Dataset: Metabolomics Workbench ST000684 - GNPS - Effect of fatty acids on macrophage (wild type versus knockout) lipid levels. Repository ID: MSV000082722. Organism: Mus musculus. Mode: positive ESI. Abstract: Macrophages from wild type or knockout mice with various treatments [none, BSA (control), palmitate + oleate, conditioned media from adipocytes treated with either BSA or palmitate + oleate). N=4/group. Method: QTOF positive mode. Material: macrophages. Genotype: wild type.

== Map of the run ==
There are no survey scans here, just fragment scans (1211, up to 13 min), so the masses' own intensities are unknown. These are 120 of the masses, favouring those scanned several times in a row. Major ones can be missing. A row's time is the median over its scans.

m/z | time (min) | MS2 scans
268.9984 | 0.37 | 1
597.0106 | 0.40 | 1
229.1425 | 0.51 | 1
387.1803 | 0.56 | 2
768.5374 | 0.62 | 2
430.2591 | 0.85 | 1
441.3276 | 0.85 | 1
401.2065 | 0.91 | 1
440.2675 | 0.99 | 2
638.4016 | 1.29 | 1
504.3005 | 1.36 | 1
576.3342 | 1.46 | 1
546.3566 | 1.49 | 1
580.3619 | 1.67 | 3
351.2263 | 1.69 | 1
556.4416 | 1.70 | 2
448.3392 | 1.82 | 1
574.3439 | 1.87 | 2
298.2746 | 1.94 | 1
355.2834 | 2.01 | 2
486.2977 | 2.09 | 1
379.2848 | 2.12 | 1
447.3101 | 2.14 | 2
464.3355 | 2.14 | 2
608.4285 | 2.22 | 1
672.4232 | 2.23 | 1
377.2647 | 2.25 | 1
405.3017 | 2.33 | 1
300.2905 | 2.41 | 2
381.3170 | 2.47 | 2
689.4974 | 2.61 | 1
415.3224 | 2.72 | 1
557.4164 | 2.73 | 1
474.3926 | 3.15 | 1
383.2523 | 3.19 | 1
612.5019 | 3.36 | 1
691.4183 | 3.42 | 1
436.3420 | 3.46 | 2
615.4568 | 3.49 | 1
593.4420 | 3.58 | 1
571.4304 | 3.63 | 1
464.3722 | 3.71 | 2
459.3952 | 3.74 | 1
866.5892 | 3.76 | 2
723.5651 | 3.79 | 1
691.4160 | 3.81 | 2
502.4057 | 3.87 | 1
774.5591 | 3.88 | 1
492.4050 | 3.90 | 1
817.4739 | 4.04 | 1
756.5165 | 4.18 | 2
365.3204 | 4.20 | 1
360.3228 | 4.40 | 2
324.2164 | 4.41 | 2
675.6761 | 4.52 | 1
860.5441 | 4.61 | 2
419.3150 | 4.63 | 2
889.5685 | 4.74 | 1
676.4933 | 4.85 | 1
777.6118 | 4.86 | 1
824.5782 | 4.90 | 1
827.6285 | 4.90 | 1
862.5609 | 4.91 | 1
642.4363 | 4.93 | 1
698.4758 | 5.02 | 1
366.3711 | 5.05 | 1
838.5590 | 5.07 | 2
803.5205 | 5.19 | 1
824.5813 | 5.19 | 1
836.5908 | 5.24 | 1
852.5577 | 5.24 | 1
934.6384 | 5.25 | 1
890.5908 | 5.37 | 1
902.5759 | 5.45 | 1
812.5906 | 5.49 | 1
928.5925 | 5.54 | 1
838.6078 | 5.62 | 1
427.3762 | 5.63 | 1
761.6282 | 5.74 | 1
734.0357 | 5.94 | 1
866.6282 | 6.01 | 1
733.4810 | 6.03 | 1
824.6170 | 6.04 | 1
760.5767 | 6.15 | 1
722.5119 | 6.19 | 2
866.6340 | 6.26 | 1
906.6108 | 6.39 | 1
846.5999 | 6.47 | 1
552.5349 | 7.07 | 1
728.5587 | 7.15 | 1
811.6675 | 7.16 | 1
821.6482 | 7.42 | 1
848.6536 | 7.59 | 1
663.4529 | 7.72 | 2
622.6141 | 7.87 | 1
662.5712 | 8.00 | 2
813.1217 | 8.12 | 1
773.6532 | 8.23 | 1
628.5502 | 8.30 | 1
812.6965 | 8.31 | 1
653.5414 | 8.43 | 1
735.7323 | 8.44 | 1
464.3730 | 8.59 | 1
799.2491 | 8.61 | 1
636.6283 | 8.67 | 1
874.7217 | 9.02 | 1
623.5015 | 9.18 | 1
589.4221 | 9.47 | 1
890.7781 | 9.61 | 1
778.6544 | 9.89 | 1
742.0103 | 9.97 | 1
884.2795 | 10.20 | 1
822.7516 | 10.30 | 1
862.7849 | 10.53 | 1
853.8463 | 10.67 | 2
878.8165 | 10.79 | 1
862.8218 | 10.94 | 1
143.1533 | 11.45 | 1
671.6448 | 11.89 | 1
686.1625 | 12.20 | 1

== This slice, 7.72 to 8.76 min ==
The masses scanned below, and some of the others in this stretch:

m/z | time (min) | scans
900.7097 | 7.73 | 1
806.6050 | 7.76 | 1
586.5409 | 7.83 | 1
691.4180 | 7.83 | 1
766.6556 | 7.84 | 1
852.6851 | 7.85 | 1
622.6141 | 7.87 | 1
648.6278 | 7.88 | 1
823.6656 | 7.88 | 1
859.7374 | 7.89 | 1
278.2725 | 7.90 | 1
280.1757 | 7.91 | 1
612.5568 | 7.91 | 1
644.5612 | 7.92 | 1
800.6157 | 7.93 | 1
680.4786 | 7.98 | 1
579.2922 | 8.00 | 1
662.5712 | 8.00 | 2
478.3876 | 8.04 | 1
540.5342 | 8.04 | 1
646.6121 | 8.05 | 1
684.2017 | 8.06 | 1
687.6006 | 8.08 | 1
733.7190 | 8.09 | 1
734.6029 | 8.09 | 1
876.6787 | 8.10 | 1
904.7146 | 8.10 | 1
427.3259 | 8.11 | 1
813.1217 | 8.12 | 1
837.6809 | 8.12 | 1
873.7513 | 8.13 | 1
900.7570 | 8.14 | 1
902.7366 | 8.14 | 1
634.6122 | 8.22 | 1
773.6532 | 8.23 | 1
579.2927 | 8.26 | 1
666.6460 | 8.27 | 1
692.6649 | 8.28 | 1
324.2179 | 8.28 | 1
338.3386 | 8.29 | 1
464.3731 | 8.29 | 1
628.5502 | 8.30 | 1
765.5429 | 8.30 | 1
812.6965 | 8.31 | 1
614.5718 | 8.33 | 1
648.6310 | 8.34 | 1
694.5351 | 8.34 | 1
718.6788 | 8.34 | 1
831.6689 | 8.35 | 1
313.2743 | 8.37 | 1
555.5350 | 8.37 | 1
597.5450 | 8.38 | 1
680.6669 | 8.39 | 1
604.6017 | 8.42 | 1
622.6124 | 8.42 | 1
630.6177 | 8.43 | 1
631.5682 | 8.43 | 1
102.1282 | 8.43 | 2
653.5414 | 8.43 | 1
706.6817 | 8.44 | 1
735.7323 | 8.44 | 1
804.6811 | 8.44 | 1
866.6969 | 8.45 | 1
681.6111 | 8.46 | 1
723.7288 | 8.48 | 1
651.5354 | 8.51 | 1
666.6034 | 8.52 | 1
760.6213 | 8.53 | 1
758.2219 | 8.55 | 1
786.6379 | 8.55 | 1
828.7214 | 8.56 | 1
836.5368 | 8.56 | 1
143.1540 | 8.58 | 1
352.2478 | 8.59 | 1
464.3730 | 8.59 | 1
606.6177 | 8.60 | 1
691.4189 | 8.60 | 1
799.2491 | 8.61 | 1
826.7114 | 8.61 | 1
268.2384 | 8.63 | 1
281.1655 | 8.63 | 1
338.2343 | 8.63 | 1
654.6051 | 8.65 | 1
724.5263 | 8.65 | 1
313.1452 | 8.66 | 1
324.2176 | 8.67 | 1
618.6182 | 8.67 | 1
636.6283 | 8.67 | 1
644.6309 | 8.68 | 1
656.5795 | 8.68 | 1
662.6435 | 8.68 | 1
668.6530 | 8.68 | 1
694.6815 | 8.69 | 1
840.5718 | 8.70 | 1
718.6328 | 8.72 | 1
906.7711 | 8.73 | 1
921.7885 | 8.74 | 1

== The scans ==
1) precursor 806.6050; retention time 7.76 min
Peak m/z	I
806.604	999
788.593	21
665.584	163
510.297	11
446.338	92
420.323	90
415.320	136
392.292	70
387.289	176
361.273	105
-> C47H85NO7P+; most likely C47H84NO7P as [M+H]+. No structure assigned. Likely class: Glycerophospholipids.
Fragment ions:
- m/z 361.273 C23H37O3+
- m/z 387.289 C25H39O3+
- m/z 392.292 C20H43NO4P+
- m/z 415.320 C27H43O3+
- m/z 420.323 C22H47NO4P+
- m/z 446.338 C24H49NO4P+
- m/z 510.297 C27H45NO6P+
- m/z 788.593 C47H83NO6P+ loss of H2O
- m/z 806.604 C47H85NO7P+ precursor

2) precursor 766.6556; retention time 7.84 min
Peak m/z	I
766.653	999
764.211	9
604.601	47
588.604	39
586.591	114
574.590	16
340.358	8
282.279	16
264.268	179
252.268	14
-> C46H88NO7+; most likely C46H89NO8 as [M+H-H2O]+. No structure assigned.
Fragment ions:
- m/z 252.268 C17H34N+
- m/z 264.268 C18H34N+
- m/z 282.279 C18H36NO+
- m/z 340.358 C22H46NO+
- m/z 574.590 C39H76NO+
- m/z 586.591 C40H76NO+
- m/z 588.604 C40H78NO+
- m/z 604.601 C40H78NO2+
- m/z 766.653 C46H88NO7+ precursor

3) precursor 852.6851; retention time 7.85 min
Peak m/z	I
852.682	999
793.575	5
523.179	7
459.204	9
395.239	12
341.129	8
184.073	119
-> Level 3: PC O-42:4 | C50H94NO7P | [M+H]+.
Fragment ions:
- m/z 184.073 C5H15NO4P+
- m/z 341.129 C20H22O3P+
- m/z 852.682 C50H95NO7P+ precursor

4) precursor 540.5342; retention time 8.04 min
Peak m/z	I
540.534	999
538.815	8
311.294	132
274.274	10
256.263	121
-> The ion is C34H70NO3+. Likely class: Fatty Acyls.
Fragment ions:
- m/z 256.263 C16H34NO+
- m/z 274.274 C16H36NO2+
- m/z 311.294 C20H39O2+
- m/z 540.534 C34H70NO3+ precursor

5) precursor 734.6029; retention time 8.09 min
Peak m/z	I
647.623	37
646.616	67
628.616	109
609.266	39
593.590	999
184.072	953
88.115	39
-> The ion is C41H85NO7P+. Likely class: Glycerophospholipids.
Fragment ions:
- m/z 184.072 C5H15NO4P+
- m/z 593.590 C39H77O3+

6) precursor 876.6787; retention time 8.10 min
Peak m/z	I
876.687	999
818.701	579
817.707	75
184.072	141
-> Best ion formula, uncertain: C52H95NO7P+. This ion alone may not settle the call.

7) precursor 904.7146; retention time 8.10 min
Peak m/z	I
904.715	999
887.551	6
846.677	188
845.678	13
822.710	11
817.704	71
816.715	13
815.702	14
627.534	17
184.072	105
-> Likely the lipid PC O-46:6 (C54H98NO7P, [M+H]+).
Fragment ions:
- m/z 184.072 C5H15NO4P+
- m/z 627.534 C41H71O4+
- m/z 815.702 C52H96O4P+ loss of C2H3NO3
- m/z 822.710 C50H97NO5P+ loss of C4H2O2
- m/z 845.678 C52H94O6P+ loss of C2H5NO
- m/z 846.677 C51H93NO6P+ loss of C3H6O
- m/z 904.715 C54H99NO7P+ precursor

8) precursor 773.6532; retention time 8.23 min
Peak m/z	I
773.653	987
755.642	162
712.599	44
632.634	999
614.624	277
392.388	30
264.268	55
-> Tentatively the lipid PE-Cer 42:1;O2 (C44H89N2O6P, [M+H]+).
Fragment ions:
- m/z 264.268 C18H34N+
- m/z 614.624 C42H80NO+
- m/z 632.634 C42H82NO2+
- m/z 712.599 C42H83NO5P+ loss of C2H7NO
- m/z 755.642 C44H88N2O5P+ loss of H2O
- m/z 773.653 C44H90N2O6P+ precursor

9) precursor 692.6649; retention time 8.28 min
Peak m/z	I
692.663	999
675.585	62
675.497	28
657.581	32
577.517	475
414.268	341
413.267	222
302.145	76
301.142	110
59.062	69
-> Best ion formula, uncertain: C43H86N3O3+. This ion alone may not settle the call.

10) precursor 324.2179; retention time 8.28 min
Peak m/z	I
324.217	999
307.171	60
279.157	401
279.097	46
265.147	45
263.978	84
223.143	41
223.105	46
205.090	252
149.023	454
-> Best ion formula, uncertain: C18H30NO4+. A better scan would help confirm this.

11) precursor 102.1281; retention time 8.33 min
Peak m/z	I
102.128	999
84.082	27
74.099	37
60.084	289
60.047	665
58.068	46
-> Best ion formula, uncertain: C6H16N+.

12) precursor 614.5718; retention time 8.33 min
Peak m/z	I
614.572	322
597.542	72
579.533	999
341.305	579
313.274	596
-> [M+NH4]+ of DG 16:0_18:0, C37H72O5 (rule-based lipid annotation).
Fragment ions:
- m/z 313.274 C19H37O3+
- m/z 341.305 C21H41O3+
- m/z 579.533 C37H71O4+ loss of H2O + NH3
- m/z 597.542 C37H73O5+ loss of NH3
- m/z 614.572 C37H76NO5+ precursor

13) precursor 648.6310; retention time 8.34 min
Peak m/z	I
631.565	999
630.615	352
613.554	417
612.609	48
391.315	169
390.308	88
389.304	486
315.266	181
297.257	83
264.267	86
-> The ion is C42H82NO3+. Much of the strong signal is not assigned to this ion.

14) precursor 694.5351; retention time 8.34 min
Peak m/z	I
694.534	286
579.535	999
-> Best ion formula, uncertain: C37H77NO8P+. A better scan would help confirm this.

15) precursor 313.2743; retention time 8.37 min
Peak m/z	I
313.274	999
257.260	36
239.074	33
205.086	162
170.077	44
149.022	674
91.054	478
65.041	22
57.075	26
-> Best ion formula, uncertain: C19H37O3+. A better scan would help confirm this.

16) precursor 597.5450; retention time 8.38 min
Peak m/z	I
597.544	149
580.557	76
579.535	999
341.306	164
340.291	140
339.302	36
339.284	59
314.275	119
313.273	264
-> Comes out with scan 12, and together they fit one molecule, C37H72O5, as [M+NH4]+ there and [M+H]+ here. That would make the ion C37H73O5+.
Fragment ions:
- m/z 313.273 C19H37O3+
- m/z 341.306 C21H41O3+
- m/z 579.535 C37H71O4+ loss of H2O
- m/z 597.544 C37H73O5+ precursor

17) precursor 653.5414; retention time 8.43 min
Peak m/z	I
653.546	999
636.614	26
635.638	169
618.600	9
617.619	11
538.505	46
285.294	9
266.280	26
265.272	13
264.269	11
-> Likely inorganic or metal-containing ion.

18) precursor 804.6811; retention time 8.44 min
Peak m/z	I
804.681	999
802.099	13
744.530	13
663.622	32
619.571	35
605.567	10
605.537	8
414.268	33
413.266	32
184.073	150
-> Lipid: PC O-38:0 (C46H94NO7P, [M+H]+).
Fragment ions:
- m/z 184.073 C5H15NO4P+
- m/z 804.681 C46H95NO7P+ precursor

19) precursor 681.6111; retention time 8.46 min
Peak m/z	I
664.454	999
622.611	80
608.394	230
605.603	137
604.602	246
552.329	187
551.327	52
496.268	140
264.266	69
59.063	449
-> Best ion formula, uncertain: C41H81N2O5+. This ion alone may not settle the call.

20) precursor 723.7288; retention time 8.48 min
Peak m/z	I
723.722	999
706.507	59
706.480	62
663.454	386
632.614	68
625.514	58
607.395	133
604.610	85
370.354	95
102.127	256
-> Low-mass fragments fit 102.127 C6H16N+.

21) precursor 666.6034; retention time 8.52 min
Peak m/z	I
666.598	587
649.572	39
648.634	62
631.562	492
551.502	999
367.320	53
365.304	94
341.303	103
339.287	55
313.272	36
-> C41H80NO5+; most likely C41H76O5 as [M+NH4]+. No structure assigned. Likely class: Glycerolipids.
Fragment ions:
- m/z 339.287 C21H39O3+
- m/z 341.303 C21H41O3+
- m/z 365.304 C23H41O3+
- m/z 367.320 C23H43O3+
- m/z 551.502 C35H67O4+
- m/z 631.562 C41H75O4+ loss of H2O + NH3
- m/z 666.598 C41H80NO5+ precursor

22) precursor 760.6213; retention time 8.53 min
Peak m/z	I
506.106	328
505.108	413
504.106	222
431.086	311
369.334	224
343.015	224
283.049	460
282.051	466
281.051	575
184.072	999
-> The ion is best explained as C43H87NO7P+.
Fragment ions:
- m/z 184.072 C5H15NO4P+
- m/z 369.334 C23H45O3+

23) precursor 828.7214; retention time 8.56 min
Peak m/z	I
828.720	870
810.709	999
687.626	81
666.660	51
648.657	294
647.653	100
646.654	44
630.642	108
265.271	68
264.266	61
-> Best ion formula, uncertain: C49H96NO8+. The selected precursor is its M+2 isotope peak.

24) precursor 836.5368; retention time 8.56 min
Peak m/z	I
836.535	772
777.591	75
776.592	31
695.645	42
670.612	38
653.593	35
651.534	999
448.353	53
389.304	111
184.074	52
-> Best ion formula, uncertain: C46H79NO10P+. Likely class: Glycerophospholipids. A better scan would help confirm this.
Fragment ions:
- m/z 184.074 C5H15NO4P+
- m/z 389.304 C25H41O3+
- m/z 448.353 C24H51NO4P+
- m/z 836.535 C46H79NO10P+ precursor

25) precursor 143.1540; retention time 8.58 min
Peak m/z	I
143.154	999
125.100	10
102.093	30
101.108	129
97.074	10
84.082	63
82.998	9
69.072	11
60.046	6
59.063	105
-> Best ion formula, uncertain: C8H19N2+. This ion alone may not settle the call.

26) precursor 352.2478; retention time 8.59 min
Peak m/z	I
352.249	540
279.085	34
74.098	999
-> The ion is C20H34NO4+. A better scan would help confirm this.

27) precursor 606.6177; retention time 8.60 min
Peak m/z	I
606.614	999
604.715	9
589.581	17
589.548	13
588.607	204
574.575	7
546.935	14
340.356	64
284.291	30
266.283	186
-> The ion is C40H80NO2+. Likely class: Sphingolipids.
Fragment ions:
- m/z 266.283 C18H36N+
- m/z 340.356 C22H46NO+
- m/z 588.607 C40H78NO+ loss of H2O
- m/z 606.614 C40H80NO2+ precursor

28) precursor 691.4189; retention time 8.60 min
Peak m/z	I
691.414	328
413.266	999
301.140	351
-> Best ion formula, uncertain: C40H60NaO8+.
Fragment ions:
- m/z 301.140 C16H22NaO4+
- m/z 691.414 C40H60NaO8+ precursor

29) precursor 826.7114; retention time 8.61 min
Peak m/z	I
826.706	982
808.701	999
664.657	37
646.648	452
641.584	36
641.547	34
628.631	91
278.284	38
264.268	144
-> C49H96NO8+; most likely C49H95NO8 as [M+H]+. No structure assigned. Likely class: Sphingolipids.
Fragment ions:
- m/z 264.268 C18H34N+
- m/z 646.648 C43H84NO2+
- m/z 808.701 C49H94NO7+ loss of H2O
- m/z 826.706 C49H96NO8+ precursor

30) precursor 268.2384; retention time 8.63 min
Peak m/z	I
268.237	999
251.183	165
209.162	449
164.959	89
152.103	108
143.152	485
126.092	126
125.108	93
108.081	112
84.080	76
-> Low-mass fragments fit 125.108 C7H13N2+, 108.081 C7H10N+.

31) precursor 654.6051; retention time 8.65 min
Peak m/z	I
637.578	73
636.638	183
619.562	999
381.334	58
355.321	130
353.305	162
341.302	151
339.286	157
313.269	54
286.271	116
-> Candidate ion formulas, none certain: C40H80NO5+ 0.57. If right, neutral C40H76O5, [M+NH4]+. Under C40H80NO5+: assigned ions: 637.578 C40H77O5+, 619.562 C40H75O4+, 381.334 C24H45O3+, 355.321 C22H43O3+, 353.305 C22H41O3+. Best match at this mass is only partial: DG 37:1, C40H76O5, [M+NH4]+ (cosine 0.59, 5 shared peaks).

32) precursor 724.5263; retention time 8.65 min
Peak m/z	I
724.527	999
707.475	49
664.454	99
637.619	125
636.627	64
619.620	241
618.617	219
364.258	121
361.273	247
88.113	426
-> Best ion formula, uncertain: C41H75NO7P+.

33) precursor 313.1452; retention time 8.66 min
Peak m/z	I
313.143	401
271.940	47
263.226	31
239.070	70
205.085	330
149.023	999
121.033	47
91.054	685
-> [M+H]+ of C19H20O4; probably Benzyl butyl phthalate, CCCCOC(=O)c1ccccc1C(=O)OCc1ccccc1 or a near isomer. Likely class: Benzene and substituted derivatives.
Fragment ions:
- m/z 91.054 C7H7+
- m/z 149.023 C8H5O3+
- m/z 205.085 C12H13O3+
- m/z 239.070 C15H11O3+ loss of C4H10O
- m/z 313.143 C19H21O4+ precursor
Chance of each structure for C19H20O4 [M+H]+:
- Benzyl butyl phthalate, CCCCOC(=O)c1ccccc1C(=O)OCc1ccccc1, p=0.45
- something else, p=0.55

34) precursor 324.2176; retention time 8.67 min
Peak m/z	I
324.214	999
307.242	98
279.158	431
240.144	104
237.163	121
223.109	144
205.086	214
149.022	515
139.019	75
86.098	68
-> Best ion formula, uncertain: C18H30NO4+. A better scan would help confirm this.
Fragment ions:
- m/z 149.022 C8H5O3+
- m/z 279.158 C16H23O4+ loss of C2H7N
- m/z 324.214 C18H30NO4+ precursor

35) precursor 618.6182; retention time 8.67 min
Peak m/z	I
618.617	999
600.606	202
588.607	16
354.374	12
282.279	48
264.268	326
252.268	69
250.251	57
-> The ion is C41H80NO2+. Likely class: Sphingolipids.
Fragment ions:
- m/z 252.268 C17H34N+
- m/z 264.268 C18H34N+
- m/z 282.279 C18H36NO+
- m/z 588.607 C40H78NO+ loss of CH2O
- m/z 600.606 C41H78NO+ loss of H2O
- m/z 618.617 C41H80NO2+ precursor

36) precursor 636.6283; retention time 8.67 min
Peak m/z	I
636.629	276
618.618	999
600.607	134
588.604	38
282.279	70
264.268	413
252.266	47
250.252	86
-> Level 3: Cer 18:1;O2/23:0 | C41H81NO3 | [M+H]+.
Fragment ions:
- m/z 250.252 C17H32N+
- m/z 264.268 C18H34N+
- m/z 282.279 C18H36NO+
- m/z 600.607 C41H78NO+ loss of 2 H2O
- m/z 618.618 C41H80NO2+ loss of H2O
- m/z 636.629 C41H82NO3+ precursor

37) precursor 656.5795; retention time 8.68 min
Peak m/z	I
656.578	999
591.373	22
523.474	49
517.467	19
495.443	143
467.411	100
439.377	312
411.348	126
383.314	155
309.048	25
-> [M+NH4]+ of TG 36:0, C39H74O6 (rule-based lipid annotation).
Fragment ions:
- m/z 383.314 C23H43O4+
- m/z 411.348 C25H47O4+
- m/z 439.377 C27H51O4+
- m/z 467.411 C29H55O4+
- m/z 495.443 C31H59O4+
- m/z 523.474 C33H63O4+
- m/z 656.578 C39H78NO6+ precursor

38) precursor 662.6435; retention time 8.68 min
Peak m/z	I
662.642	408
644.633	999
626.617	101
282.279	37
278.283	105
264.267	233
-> Tentatively the lipid Cer 43:2;O2 (C43H83NO3, [M+H]+).
Fragment ions:
- m/z 264.267 C18H34N+
- m/z 278.283 C19H36N+
- m/z 644.633 C43H82NO2+ loss of H2O
- m/z 662.642 C43H84NO3+ precursor

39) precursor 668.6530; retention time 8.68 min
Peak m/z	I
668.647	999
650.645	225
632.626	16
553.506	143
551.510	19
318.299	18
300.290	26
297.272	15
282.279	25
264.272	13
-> Mass differences fit H2O to 650.645. Candidate ion formulas, none certain: C42H86NO4+ 0.93. If right, neutral C42H85NO4, [M+H]+. Under C42H86NO4+: fragments: 650.645 C42H84NO3+, 318.299 C18H40NO3+, 300.290 C18H38NO2+, 282.279 C18H36NO+.

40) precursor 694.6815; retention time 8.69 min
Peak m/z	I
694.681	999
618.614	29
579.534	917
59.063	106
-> Likely inorganic or metal-containing ion.

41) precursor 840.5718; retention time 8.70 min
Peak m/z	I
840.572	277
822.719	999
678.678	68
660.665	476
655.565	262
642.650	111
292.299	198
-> Best ion formula, uncertain: C46H83NO10P+. Much of the strong signal is not assigned to this ion.

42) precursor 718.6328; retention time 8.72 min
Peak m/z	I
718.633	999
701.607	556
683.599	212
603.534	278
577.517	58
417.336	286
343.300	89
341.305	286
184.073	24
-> DG 18:0_24:4, C45H80O5, [M+NH4]+; diacylglycerol by its class-specific fragments.
Fragment ions:
- m/z 341.305 C21H41O3+
- m/z 343.300 C24H39O+
- m/z 417.336 C27H45O3+
- m/z 577.517 C37H69O4+
- m/z 603.534 C39H71O4+
- m/z 683.599 C45H79O4+ loss of H2O + NH3
- m/z 701.607 C45H81O5+ loss of NH3
- m/z 718.633 C45H84NO5+ precursor

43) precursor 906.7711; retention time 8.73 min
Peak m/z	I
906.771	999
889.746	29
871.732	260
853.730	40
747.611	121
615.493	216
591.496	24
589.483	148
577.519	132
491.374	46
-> Best ion formula, uncertain: C55H104NO8+.
Fragment ions:
- m/z 491.374 C30H51O5+
- m/z 577.519 C37H69O4+
- m/z 589.483 C37H65O5+
- m/z 591.496 C37H67O5+
- m/z 747.611 C46H83O7+
- m/z 853.730 C55H97O6+ loss of 2 H2O + NH3
- m/z 871.732 C55H99O7+ loss of H2O + NH3
- m/z 889.746 C55H101O8+ loss of NH3
- m/z 906.771 C55H104NO8+ precursor

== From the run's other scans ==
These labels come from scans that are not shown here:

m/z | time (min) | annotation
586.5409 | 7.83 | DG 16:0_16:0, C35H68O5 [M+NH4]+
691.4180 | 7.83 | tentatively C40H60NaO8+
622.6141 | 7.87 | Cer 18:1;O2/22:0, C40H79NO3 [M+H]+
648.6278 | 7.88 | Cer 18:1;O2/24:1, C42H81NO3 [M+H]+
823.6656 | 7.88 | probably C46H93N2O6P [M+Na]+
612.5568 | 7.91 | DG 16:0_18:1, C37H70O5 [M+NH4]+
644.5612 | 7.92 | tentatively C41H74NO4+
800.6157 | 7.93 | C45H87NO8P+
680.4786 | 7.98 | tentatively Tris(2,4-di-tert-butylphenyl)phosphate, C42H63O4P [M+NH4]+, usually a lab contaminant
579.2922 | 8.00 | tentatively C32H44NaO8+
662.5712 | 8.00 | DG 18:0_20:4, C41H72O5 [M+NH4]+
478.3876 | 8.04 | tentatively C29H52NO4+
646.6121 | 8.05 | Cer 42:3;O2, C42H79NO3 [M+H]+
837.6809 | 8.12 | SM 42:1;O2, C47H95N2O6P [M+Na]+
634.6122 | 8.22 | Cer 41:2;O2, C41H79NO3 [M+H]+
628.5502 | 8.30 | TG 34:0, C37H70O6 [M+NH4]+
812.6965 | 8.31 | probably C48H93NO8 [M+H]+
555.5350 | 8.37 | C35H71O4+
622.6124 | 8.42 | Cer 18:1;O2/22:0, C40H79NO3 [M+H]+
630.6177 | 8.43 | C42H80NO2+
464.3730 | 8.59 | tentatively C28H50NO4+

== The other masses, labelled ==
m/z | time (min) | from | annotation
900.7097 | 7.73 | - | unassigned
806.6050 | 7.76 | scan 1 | probably C47H84NO7P [M+H]+
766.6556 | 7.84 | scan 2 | probably C46H89NO8 [M+H-H2O]+
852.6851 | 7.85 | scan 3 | PC O-42:4, C50H94NO7P [M+H]+
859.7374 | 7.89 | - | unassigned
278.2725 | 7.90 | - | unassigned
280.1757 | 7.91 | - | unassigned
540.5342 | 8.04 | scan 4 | C34H70NO3+
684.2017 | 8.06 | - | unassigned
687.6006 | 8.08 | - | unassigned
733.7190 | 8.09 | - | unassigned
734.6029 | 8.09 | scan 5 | C41H85NO7P+
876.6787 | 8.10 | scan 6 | tentatively C52H95NO7P+
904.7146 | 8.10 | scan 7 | likely PC O-46:6, C54H98NO7P [M+H]+
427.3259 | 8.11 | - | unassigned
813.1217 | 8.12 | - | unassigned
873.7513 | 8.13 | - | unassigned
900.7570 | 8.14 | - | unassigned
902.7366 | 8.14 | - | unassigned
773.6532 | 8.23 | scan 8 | tentatively PE-Cer 42:1;O2, C44H89N2O6P [M+H]+
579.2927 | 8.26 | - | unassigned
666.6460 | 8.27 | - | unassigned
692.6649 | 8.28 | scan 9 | tentatively C43H86N3O3+
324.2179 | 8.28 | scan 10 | tentatively C18H30NO4+
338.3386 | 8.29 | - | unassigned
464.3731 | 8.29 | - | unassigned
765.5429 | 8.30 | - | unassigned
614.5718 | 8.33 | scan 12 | DG 16:0_18:0, C37H72O5 [M+NH4]+
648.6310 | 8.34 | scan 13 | probably C42H82NO3+ (the spectrum may be mixed)
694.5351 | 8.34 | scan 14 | tentatively C37H77NO8P+
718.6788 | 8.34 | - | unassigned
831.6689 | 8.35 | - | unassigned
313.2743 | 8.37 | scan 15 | tentatively C19H37O3+
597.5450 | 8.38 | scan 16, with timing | probably [M+H]+ of the molecule that gives 614.5718 (DG 16:0_18:0)
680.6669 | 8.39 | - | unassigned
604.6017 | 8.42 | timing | probably [M+H-H2O]+ of the molecule that gives 622.6124 (Cer 18:1;O2/22:0)
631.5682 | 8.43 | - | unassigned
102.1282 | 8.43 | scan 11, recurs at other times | tentatively C6H16N+ (perhaps background, or a peak's tail)
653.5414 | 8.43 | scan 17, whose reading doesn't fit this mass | unassigned
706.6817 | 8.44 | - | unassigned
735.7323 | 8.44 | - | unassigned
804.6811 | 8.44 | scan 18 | PC O-38:0, C46H94NO7P [M+H]+
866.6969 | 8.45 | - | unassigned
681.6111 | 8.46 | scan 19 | tentatively C41H81N2O5+
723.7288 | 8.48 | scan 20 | unassigned
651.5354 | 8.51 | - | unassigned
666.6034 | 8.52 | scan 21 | probably C41H76O5 [M+NH4]+
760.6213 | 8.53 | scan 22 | C43H87NO7P+
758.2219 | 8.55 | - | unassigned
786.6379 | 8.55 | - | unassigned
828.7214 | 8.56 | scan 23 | perhaps an isotope peak of C49H96NO8+
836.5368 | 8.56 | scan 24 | tentatively C46H79NO10P+
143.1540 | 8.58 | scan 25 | tentatively C8H19N2+
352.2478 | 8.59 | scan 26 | probably C20H34NO4+
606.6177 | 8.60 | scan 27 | C40H80NO2+
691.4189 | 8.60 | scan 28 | tentatively C40H60NaO8+
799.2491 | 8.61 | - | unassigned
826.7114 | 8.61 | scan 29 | probably C49H95NO8 [M+H]+
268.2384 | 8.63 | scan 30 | unassigned
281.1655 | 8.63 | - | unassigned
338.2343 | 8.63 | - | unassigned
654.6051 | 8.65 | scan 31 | unassigned
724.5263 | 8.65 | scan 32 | tentatively C41H75NO7P+
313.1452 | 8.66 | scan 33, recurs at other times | likely Benzyl butyl phthalate or an isomer, C19H20O4 [M+H]+, usually a lab contaminant (perhaps background, or a peak's tail)
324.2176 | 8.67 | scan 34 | tentatively C18H30NO4+
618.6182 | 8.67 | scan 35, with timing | probably [M+H-H2O]+ of the molecule that gives 636.6283 (Cer 18:1;O2/23:0)
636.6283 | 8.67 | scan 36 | Cer 18:1;O2/23:0, C41H81NO3 [M+H]+
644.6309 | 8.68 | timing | probably [M+H-H2O]+ of the molecule that gives 662.6435 (tentatively Cer 43:2;O2)
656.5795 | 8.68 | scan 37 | TG 36:0, C39H74O6 [M+NH4]+
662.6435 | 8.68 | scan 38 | tentatively Cer 43:2;O2, C43H83NO3 [M+H]+
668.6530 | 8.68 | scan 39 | unassigned
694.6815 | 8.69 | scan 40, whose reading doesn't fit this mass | unassigned
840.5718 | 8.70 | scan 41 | tentatively C46H83NO10P+ (the spectrum may be mixed)
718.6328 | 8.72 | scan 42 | DG 18:0_24:4, C45H80O5 [M+NH4]+
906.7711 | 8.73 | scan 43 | tentatively C55H104NO8+
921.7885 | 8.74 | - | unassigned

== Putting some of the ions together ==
- At 8.33 min, 2 masses probably come from one molecule, DG 16:0_18:0 (C37H72O5): 614.5718 [M+NH4]+ and 597.5450 [M+H]+.
- At 8.42 min, 2 masses probably come from one molecule, Cer 18:1;O2/22:0 (C40H79NO3): 622.6124 [M+H]+ and 604.6017 [M+H-H2O]+.
- At 8.67 min, 2 masses probably come from one molecule, Cer 18:1;O2/23:0 (C41H81NO3): 636.6283 [M+H]+ and 618.6182 [M+H-H2O]+.
- At 8.68 min, 2 masses probably come from one molecule, tentatively Cer 43:2;O2 (C43H83NO3): 662.6435 [M+H]+ and 644.6309 [M+H-H2O]+.